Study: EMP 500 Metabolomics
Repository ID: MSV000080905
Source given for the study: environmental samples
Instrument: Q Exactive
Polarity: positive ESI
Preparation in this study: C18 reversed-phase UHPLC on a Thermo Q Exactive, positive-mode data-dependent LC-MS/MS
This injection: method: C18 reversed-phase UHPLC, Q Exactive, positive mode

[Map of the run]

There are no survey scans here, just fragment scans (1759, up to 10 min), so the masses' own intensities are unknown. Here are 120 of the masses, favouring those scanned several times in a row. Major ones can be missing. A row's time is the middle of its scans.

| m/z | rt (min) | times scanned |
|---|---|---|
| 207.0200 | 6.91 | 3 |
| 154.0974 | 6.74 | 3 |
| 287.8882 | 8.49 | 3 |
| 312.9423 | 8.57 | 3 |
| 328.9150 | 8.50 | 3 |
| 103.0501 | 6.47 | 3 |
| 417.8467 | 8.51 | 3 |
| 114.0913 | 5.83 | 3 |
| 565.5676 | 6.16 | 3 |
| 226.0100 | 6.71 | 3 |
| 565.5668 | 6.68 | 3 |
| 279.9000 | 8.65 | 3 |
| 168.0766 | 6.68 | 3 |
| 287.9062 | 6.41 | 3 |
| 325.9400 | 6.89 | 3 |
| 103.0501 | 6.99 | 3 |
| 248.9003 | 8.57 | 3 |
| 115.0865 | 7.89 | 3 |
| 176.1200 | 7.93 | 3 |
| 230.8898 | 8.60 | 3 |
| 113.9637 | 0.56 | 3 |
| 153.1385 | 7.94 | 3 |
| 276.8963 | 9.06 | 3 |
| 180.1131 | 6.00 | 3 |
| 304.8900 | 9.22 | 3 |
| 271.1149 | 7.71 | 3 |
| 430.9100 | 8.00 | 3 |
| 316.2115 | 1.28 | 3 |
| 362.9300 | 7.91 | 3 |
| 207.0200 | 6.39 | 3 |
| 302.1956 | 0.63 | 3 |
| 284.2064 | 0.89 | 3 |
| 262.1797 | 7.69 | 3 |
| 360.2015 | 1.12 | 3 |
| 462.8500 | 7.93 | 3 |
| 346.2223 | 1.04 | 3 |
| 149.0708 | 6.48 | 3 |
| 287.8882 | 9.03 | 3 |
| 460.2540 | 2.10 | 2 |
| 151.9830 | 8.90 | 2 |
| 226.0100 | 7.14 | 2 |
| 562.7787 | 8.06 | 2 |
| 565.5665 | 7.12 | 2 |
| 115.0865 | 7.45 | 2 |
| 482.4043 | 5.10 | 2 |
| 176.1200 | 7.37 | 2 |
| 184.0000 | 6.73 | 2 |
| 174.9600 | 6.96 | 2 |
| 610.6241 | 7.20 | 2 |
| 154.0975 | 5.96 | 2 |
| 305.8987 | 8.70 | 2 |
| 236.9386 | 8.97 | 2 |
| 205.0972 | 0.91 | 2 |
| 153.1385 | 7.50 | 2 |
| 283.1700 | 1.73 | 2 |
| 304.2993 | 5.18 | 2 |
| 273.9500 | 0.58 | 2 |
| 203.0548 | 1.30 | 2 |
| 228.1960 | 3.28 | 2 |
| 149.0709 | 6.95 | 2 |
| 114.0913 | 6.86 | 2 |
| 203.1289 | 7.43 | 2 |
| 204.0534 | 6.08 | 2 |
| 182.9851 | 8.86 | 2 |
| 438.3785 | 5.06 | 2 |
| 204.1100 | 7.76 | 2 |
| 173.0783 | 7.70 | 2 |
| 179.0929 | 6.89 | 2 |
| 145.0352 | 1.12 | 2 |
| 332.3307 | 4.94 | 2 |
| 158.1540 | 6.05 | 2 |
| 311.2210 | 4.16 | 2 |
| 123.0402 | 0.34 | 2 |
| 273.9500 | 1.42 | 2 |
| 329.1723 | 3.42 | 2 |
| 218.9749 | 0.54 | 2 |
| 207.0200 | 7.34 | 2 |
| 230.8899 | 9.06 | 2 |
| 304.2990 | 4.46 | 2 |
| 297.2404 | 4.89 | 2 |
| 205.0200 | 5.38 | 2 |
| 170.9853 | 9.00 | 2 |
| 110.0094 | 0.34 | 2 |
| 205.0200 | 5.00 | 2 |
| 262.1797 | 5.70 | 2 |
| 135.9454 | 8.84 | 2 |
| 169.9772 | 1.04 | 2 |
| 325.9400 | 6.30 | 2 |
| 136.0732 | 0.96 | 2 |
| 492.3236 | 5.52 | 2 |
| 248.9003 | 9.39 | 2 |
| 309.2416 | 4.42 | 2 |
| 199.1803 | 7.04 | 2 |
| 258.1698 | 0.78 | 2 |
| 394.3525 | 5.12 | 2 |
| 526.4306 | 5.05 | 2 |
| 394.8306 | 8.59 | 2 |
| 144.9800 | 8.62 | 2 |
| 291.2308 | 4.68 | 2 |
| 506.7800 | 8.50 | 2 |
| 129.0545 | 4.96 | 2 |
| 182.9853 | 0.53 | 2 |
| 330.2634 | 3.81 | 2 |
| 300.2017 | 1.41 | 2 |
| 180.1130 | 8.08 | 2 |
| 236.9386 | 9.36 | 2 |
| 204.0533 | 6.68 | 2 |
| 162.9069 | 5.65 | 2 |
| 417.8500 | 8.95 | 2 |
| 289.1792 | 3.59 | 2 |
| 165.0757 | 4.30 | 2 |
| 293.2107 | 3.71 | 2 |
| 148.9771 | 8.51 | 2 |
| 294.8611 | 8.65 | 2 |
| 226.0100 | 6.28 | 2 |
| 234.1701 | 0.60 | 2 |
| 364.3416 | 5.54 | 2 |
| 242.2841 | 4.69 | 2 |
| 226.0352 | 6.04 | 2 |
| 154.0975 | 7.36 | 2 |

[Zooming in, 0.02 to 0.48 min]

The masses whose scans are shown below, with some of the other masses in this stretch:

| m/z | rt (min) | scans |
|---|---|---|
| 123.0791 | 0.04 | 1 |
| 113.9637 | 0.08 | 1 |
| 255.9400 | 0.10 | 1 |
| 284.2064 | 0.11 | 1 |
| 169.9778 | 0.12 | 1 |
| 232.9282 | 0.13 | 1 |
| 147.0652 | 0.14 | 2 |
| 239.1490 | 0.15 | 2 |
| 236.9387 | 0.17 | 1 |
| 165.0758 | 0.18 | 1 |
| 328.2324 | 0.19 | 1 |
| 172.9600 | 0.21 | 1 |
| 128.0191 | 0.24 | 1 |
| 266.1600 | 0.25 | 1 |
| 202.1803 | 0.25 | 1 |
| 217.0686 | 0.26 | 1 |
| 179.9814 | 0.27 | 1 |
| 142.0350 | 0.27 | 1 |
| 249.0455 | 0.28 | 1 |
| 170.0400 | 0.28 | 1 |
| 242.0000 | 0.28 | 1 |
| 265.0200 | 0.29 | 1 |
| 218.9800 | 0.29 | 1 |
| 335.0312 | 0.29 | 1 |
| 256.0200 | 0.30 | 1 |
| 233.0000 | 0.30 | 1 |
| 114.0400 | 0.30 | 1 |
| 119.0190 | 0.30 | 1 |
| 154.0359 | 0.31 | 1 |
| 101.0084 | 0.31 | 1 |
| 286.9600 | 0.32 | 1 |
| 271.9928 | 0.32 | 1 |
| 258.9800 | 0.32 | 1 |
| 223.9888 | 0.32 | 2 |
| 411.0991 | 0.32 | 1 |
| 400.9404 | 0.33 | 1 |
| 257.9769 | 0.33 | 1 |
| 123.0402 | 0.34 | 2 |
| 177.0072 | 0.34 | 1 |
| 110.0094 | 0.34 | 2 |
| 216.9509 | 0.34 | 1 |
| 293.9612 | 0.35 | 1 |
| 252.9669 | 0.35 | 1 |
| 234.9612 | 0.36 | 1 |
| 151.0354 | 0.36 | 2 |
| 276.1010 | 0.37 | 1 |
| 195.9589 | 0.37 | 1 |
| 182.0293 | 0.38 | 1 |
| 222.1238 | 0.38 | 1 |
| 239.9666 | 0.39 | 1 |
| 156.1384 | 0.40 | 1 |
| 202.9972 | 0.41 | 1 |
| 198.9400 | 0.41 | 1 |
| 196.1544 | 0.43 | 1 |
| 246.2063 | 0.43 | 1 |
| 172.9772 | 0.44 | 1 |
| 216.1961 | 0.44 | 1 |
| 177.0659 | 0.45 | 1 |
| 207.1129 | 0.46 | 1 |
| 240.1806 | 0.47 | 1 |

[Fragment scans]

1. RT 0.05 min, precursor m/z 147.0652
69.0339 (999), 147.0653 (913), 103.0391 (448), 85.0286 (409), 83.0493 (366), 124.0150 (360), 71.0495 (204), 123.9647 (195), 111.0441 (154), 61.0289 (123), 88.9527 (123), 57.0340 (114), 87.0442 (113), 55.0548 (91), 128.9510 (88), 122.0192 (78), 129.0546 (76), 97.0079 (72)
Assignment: Composition C6H11O4+; not identified further. Estimated probability 1.00.
Fragment ions: 147.0653 C6H11O4+ precursor | 129.0546 C6H9O3+ loss of H2O | 111.0441 C6H7O2+ loss of 2 H2O | 103.0391 C4H7O3+ loss of C2H4O | 87.0442 C4H7O2+ loss of C2H4O2 | 85.0286 C4H5O2+ loss of C2H6O2 | 83.0493 C5H7O+ loss of CH2O2 + H2O | 71.0495 C4H7O+ loss of C2H4O3 | 69.0339 C4H5O+ loss of C2H6O3 | 61.0289 C2H5O2+ loss of C4H6O2 | 57.0340 C3H5O+ loss of C3H6O3 | 55.0548 C4H7+ loss of C2H4O4

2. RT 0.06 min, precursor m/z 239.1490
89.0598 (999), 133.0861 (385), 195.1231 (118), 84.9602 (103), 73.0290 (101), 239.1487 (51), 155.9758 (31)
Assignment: Composition C10H23O6+; not identified further. Estimated probability 1.00. Class: Organooxygen compounds. Possibly formed in the source.
Fragment ions: 239.1487 C10H23O6+ precursor | 195.1231 C8H19O5+ loss of C2H4O | 133.0861 C6H13O3+ | 89.0598 C4H9O2+ | 73.0290 C3H5O2+

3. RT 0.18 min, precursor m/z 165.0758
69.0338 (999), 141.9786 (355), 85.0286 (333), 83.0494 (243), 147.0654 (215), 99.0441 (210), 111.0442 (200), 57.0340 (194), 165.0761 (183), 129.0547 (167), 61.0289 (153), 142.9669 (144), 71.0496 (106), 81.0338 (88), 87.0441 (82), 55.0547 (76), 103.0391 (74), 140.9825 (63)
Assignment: Composition C6H13O5+; not identified further. Estimated probability 1.00. Class: Organooxygen compounds.
Fragment ions: 165.0761 C6H13O5+ precursor | 147.0654 C6H11O4+ loss of H2O | 129.0547 C6H9O3+ loss of 2 H2O | 111.0442 C6H7O2+ loss of 3 H2O | 103.0391 C4H7O3+ loss of C2H6O2 | 99.0441 C5H7O2+ | 87.0441 C4H7O2+ loss of C2H6O3 | 85.0286 C4H5O2+ | 83.0494 C5H7O+ | 81.0338 C5H5O+ | 71.0496 C4H7O+ loss of C2H6O4 | 69.0338 C4H5O+ | 61.0289 C2H5O2+ | 57.0340 C3H5O+ | 55.0547 C4H7+

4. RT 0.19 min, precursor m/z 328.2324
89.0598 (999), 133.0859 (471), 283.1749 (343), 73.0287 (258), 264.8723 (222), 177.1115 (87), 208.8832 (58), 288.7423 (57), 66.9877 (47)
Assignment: Tentatively CCOCCOCCOCCOCCOCCOCCO (C14H30O7, [M+NH4]+). Estimated probability 0.60. Class: Organooxygen compounds.
Fragment ions: 283.1749 C12H27O7+ loss of C2H7N | 177.1115 C8H17O4+ | 133.0859 C6H13O3+ | 89.0598 C4H9O2+ | 73.0287 C3H5O2+
Candidates for C14H30O7 [M+NH4]+, with the chance of each: 60% CCOCCOCCOCCOCCOCCOCCO | 40% not listed

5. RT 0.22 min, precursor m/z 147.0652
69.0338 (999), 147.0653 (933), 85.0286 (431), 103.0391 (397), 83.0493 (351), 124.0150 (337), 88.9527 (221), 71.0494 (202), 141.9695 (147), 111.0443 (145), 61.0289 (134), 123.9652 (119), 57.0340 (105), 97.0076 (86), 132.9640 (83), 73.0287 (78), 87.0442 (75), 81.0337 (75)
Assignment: Composition C6H11O4+; not identified further. Estimated probability 1.00.
Fragment ions: 147.0653 C6H11O4+ precursor | 111.0443 C6H7O2+ loss of 2 H2O | 103.0391 C4H7O3+ loss of C2H4O | 87.0442 C4H7O2+ loss of C2H4O2 | 85.0286 C4H5O2+ loss of C2H6O2 | 83.0493 C5H7O+ loss of CH2O2 + H2O | 81.0337 C5H5O+ | 73.0287 C3H5O2+ loss of C3H6O2 | 71.0494 C4H7O+ loss of C2H4O3 | 69.0338 C4H5O+ loss of C2H6O3 | 61.0289 C2H5O2+ loss of C4H6O2 | 57.0340 C3H5O+ loss of C3H6O3

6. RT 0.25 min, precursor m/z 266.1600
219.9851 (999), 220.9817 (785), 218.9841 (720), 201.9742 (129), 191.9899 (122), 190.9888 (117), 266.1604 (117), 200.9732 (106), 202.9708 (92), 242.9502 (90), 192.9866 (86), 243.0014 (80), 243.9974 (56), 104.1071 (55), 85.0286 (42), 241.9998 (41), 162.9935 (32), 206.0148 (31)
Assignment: Tentative composition C11H24NO6+. This spectrum alone may not be enough to confirm it. Much of the strong signal is not assigned to this ion.

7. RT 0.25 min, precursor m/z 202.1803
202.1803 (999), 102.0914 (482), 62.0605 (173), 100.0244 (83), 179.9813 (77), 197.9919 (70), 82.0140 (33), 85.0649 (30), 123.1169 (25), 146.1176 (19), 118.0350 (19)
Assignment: [M+H]+ of C11H23NO2. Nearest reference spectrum 4-Hydroxy-1-(2-hydroxyethyl)-2,2,6,6-tetramethylpiperidine, CC1(C)CC(O)CC(C)(C)N1CCO; the fit is partial, so an isomer is as likely.
Fragment ions: 202.1803 C11H24NO2+ precursor | 146.1176 C7H16NO2+ loss of C4H8 | 123.1169 C9H15+ | 102.0914 C5H12NO+ | 85.0649 C5H9O+ | 62.0605 C2H8NO+

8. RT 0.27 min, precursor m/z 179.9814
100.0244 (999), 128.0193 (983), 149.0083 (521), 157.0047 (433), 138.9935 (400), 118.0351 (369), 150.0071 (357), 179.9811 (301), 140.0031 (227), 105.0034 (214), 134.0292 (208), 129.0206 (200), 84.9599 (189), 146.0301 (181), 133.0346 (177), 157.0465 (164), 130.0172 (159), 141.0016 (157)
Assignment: Neutral losses: SO3 to 100.0244.

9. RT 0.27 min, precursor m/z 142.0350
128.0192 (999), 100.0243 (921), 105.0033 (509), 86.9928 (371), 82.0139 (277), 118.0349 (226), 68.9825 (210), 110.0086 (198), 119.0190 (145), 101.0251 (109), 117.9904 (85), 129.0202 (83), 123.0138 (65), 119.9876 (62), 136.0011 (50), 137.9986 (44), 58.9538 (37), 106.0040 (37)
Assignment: Reads as magnesium adduct ion (MgC4H8NO3+). Estimated probability 0.70.

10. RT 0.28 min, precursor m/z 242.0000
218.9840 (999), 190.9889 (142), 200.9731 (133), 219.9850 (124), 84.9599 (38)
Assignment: Reads as inorganic or metal-containing ion. Estimated probability 0.80.

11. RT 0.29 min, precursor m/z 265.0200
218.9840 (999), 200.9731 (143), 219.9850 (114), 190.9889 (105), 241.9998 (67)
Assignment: Reads as inorganic or metal-containing ion. Estimated probability 0.80.

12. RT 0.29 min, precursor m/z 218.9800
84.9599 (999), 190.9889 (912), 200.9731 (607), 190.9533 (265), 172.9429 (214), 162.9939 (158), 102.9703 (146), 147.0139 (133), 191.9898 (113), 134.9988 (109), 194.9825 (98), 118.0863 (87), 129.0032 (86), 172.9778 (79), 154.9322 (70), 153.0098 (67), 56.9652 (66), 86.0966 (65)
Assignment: Reads as inorganic or metal-containing ion. Estimated probability 0.80.

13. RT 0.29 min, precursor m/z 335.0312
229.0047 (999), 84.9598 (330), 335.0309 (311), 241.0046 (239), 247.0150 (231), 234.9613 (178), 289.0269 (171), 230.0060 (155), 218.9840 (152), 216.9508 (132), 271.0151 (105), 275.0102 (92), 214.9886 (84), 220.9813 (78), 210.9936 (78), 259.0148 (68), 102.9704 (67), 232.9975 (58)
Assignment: Reads as metal adduct ion. Estimated probability 0.53.

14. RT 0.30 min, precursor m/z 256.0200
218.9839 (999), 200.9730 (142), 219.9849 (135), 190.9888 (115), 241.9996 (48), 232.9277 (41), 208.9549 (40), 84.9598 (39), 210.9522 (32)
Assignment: Reads as inorganic or metal-containing ion. Estimated probability 0.80.

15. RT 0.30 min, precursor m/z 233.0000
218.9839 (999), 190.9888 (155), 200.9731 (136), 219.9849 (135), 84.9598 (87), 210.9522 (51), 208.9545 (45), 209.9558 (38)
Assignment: Reads as inorganic or metal-containing ion. Estimated probability 0.80.

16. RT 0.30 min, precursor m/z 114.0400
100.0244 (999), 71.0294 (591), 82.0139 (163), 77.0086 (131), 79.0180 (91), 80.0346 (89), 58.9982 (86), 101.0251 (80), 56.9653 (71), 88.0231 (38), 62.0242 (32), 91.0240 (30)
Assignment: Neutral losses: CH4O to 82.0139.

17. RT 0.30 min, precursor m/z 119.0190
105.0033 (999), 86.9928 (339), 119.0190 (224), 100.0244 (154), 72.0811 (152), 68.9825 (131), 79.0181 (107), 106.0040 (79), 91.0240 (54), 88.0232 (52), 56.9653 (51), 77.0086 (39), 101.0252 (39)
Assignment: Reads as magnesium adduct ion (MgC2H7O4+). Estimated probability 0.97.

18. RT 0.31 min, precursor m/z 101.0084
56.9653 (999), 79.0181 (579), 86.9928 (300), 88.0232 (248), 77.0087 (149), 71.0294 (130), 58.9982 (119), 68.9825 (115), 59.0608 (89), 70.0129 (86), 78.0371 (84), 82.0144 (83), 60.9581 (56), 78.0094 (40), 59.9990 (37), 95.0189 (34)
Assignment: Neutral losses: CH4O to 68.9825, C2H2O to 58.9982.

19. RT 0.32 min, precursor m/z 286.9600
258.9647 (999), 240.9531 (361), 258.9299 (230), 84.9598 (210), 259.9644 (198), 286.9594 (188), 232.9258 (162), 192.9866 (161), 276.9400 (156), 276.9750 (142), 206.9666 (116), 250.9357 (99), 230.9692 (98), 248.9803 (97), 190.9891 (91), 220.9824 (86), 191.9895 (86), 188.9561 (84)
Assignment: Reads as inorganic or metal-containing ion. Estimated probability 0.80.

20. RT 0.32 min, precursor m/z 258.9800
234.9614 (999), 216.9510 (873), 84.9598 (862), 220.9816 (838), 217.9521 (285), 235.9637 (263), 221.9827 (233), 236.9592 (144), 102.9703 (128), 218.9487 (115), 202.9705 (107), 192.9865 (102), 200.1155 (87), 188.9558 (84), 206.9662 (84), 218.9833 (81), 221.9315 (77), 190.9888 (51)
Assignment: Reads as inorganic or metal-containing ion. Estimated probability 0.80.

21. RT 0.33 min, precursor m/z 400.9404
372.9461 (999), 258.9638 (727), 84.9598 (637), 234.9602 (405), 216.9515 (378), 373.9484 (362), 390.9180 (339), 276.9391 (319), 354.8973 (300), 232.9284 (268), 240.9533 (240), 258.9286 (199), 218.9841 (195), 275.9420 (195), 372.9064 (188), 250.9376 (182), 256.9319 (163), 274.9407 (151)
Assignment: Neutral losses: CO to 372.9461, C2H6O to 354.8973.

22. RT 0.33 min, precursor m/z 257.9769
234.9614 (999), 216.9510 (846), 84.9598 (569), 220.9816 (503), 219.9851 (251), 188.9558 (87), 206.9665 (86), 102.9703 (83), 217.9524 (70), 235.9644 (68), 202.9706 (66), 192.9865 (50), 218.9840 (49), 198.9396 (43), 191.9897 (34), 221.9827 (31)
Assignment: Reads as inorganic or metal-containing ion. Estimated probability 0.80.

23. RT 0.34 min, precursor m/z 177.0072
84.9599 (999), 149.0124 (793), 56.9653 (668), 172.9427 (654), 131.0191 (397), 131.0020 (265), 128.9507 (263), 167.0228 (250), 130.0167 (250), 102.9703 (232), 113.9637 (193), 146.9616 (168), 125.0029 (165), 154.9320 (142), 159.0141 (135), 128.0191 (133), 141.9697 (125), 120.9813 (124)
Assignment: Reads as calcium adduct ion (CaC4H9O5+). Estimated probability 0.85.

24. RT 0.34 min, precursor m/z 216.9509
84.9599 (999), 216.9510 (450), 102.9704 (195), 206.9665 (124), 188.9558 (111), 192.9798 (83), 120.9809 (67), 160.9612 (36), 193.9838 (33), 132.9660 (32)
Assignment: Reads as inorganic or metal-containing ion. Estimated probability 0.80.

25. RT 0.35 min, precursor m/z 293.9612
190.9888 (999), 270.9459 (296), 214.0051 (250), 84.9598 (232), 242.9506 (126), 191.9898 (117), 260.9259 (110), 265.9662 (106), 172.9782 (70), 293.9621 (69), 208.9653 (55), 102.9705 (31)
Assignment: Reads as inorganic or metal-containing ion. A better scan would help confirm this. Estimated probability 0.78.

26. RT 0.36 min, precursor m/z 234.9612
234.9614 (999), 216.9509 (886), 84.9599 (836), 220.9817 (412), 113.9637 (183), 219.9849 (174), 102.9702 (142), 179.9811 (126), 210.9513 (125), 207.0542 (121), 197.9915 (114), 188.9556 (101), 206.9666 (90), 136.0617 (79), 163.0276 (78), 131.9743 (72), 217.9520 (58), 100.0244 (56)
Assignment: Reads as inorganic or metal-containing ion. Estimated probability 0.80.

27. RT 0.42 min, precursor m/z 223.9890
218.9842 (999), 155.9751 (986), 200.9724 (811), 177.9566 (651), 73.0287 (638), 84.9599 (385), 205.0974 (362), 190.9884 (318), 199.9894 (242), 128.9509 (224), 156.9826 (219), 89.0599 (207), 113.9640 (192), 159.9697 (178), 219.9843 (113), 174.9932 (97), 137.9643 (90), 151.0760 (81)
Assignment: Reads as inorganic or metal-containing ion. A better scan would help confirm this. Estimated probability 0.76.

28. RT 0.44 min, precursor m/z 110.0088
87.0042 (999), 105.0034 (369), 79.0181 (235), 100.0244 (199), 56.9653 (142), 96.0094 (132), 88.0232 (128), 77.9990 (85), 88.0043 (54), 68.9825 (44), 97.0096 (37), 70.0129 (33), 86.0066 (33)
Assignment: Reads as magnesium adduct ion (MgC3H4NO2+). Estimated probability 0.94.

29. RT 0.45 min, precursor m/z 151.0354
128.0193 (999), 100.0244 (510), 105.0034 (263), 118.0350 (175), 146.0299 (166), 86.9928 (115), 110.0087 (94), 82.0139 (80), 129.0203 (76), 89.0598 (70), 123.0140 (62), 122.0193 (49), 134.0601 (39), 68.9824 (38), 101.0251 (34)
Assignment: Reads as magnesium adduct ion (MgC5H7N2O2+). Estimated probability 0.79.

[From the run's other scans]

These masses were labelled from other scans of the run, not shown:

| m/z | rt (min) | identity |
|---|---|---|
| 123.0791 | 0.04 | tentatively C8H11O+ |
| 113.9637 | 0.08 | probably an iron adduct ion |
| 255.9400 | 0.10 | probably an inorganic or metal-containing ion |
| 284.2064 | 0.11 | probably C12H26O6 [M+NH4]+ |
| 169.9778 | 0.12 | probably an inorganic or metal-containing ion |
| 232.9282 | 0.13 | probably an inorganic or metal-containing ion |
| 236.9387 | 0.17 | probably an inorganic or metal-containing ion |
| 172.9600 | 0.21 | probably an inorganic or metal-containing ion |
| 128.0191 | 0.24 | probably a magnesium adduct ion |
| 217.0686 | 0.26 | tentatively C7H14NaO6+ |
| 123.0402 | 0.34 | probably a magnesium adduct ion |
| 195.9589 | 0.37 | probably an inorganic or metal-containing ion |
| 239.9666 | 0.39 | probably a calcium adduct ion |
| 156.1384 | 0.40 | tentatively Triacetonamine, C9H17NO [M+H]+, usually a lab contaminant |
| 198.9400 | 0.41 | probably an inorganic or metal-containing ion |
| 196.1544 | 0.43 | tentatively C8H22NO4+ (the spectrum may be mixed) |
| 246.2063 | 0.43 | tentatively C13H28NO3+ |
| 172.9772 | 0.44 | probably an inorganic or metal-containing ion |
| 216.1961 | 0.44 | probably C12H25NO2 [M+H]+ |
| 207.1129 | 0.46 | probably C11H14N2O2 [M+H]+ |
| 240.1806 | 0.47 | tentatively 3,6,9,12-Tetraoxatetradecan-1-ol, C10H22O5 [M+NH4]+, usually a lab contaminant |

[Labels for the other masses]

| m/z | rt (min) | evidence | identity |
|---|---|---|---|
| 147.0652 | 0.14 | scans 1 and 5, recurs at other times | C6H11O4+ (perhaps background, or a peak's tail) |
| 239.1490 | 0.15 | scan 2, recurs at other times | C10H23O6+ (perhaps background, or a peak's tail) |
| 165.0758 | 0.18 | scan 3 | C6H13O5+ |
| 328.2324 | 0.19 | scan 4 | tentatively CCOCCOCCOCCOCCOCCOCCO, C14H30O7 [M+NH4]+, usually a lab contaminant |
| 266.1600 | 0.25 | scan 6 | tentatively C11H24NO6+ (the spectrum may be mixed) |
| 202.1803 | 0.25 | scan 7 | tentatively 4-Hydroxy-1-(2-hydroxyethyl)-2,2,6,6-tetramethylpiperidine or an isomer, C11H23NO2 [M+H]+, usually a lab contaminant |
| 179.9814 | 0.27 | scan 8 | no label |
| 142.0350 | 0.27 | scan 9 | probably a magnesium adduct ion |
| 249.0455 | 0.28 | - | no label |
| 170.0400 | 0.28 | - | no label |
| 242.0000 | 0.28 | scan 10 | probably an inorganic or metal-containing ion |
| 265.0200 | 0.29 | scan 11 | probably an inorganic or metal-containing ion |
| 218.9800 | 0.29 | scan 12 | probably an inorganic or metal-containing ion |
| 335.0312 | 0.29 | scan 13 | probably a metal adduct ion |
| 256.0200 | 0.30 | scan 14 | probably an inorganic or metal-containing ion |
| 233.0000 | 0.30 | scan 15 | probably an inorganic or metal-containing ion |
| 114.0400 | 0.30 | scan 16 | no label |
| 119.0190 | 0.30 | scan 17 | probably a magnesium adduct ion |
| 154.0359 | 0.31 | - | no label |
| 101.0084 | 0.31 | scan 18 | no label |
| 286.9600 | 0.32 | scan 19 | probably an inorganic or metal-containing ion |
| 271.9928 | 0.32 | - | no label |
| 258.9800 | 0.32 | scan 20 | probably an inorganic or metal-containing ion |
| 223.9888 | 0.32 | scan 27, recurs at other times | probably an inorganic or metal-containing ion (perhaps background, or a peak's tail) |
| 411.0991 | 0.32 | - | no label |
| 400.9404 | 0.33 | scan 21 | no label |
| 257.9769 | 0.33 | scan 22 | probably an inorganic or metal-containing ion |
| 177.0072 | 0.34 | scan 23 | probably a calcium adduct ion |
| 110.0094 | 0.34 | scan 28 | probably a magnesium adduct ion |
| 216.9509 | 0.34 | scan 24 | probably an inorganic or metal-containing ion |
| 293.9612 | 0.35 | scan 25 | probably an inorganic or metal-containing ion |
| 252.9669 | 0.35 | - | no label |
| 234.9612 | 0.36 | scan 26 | probably an inorganic or metal-containing ion |
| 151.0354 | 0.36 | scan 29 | probably a magnesium adduct ion |
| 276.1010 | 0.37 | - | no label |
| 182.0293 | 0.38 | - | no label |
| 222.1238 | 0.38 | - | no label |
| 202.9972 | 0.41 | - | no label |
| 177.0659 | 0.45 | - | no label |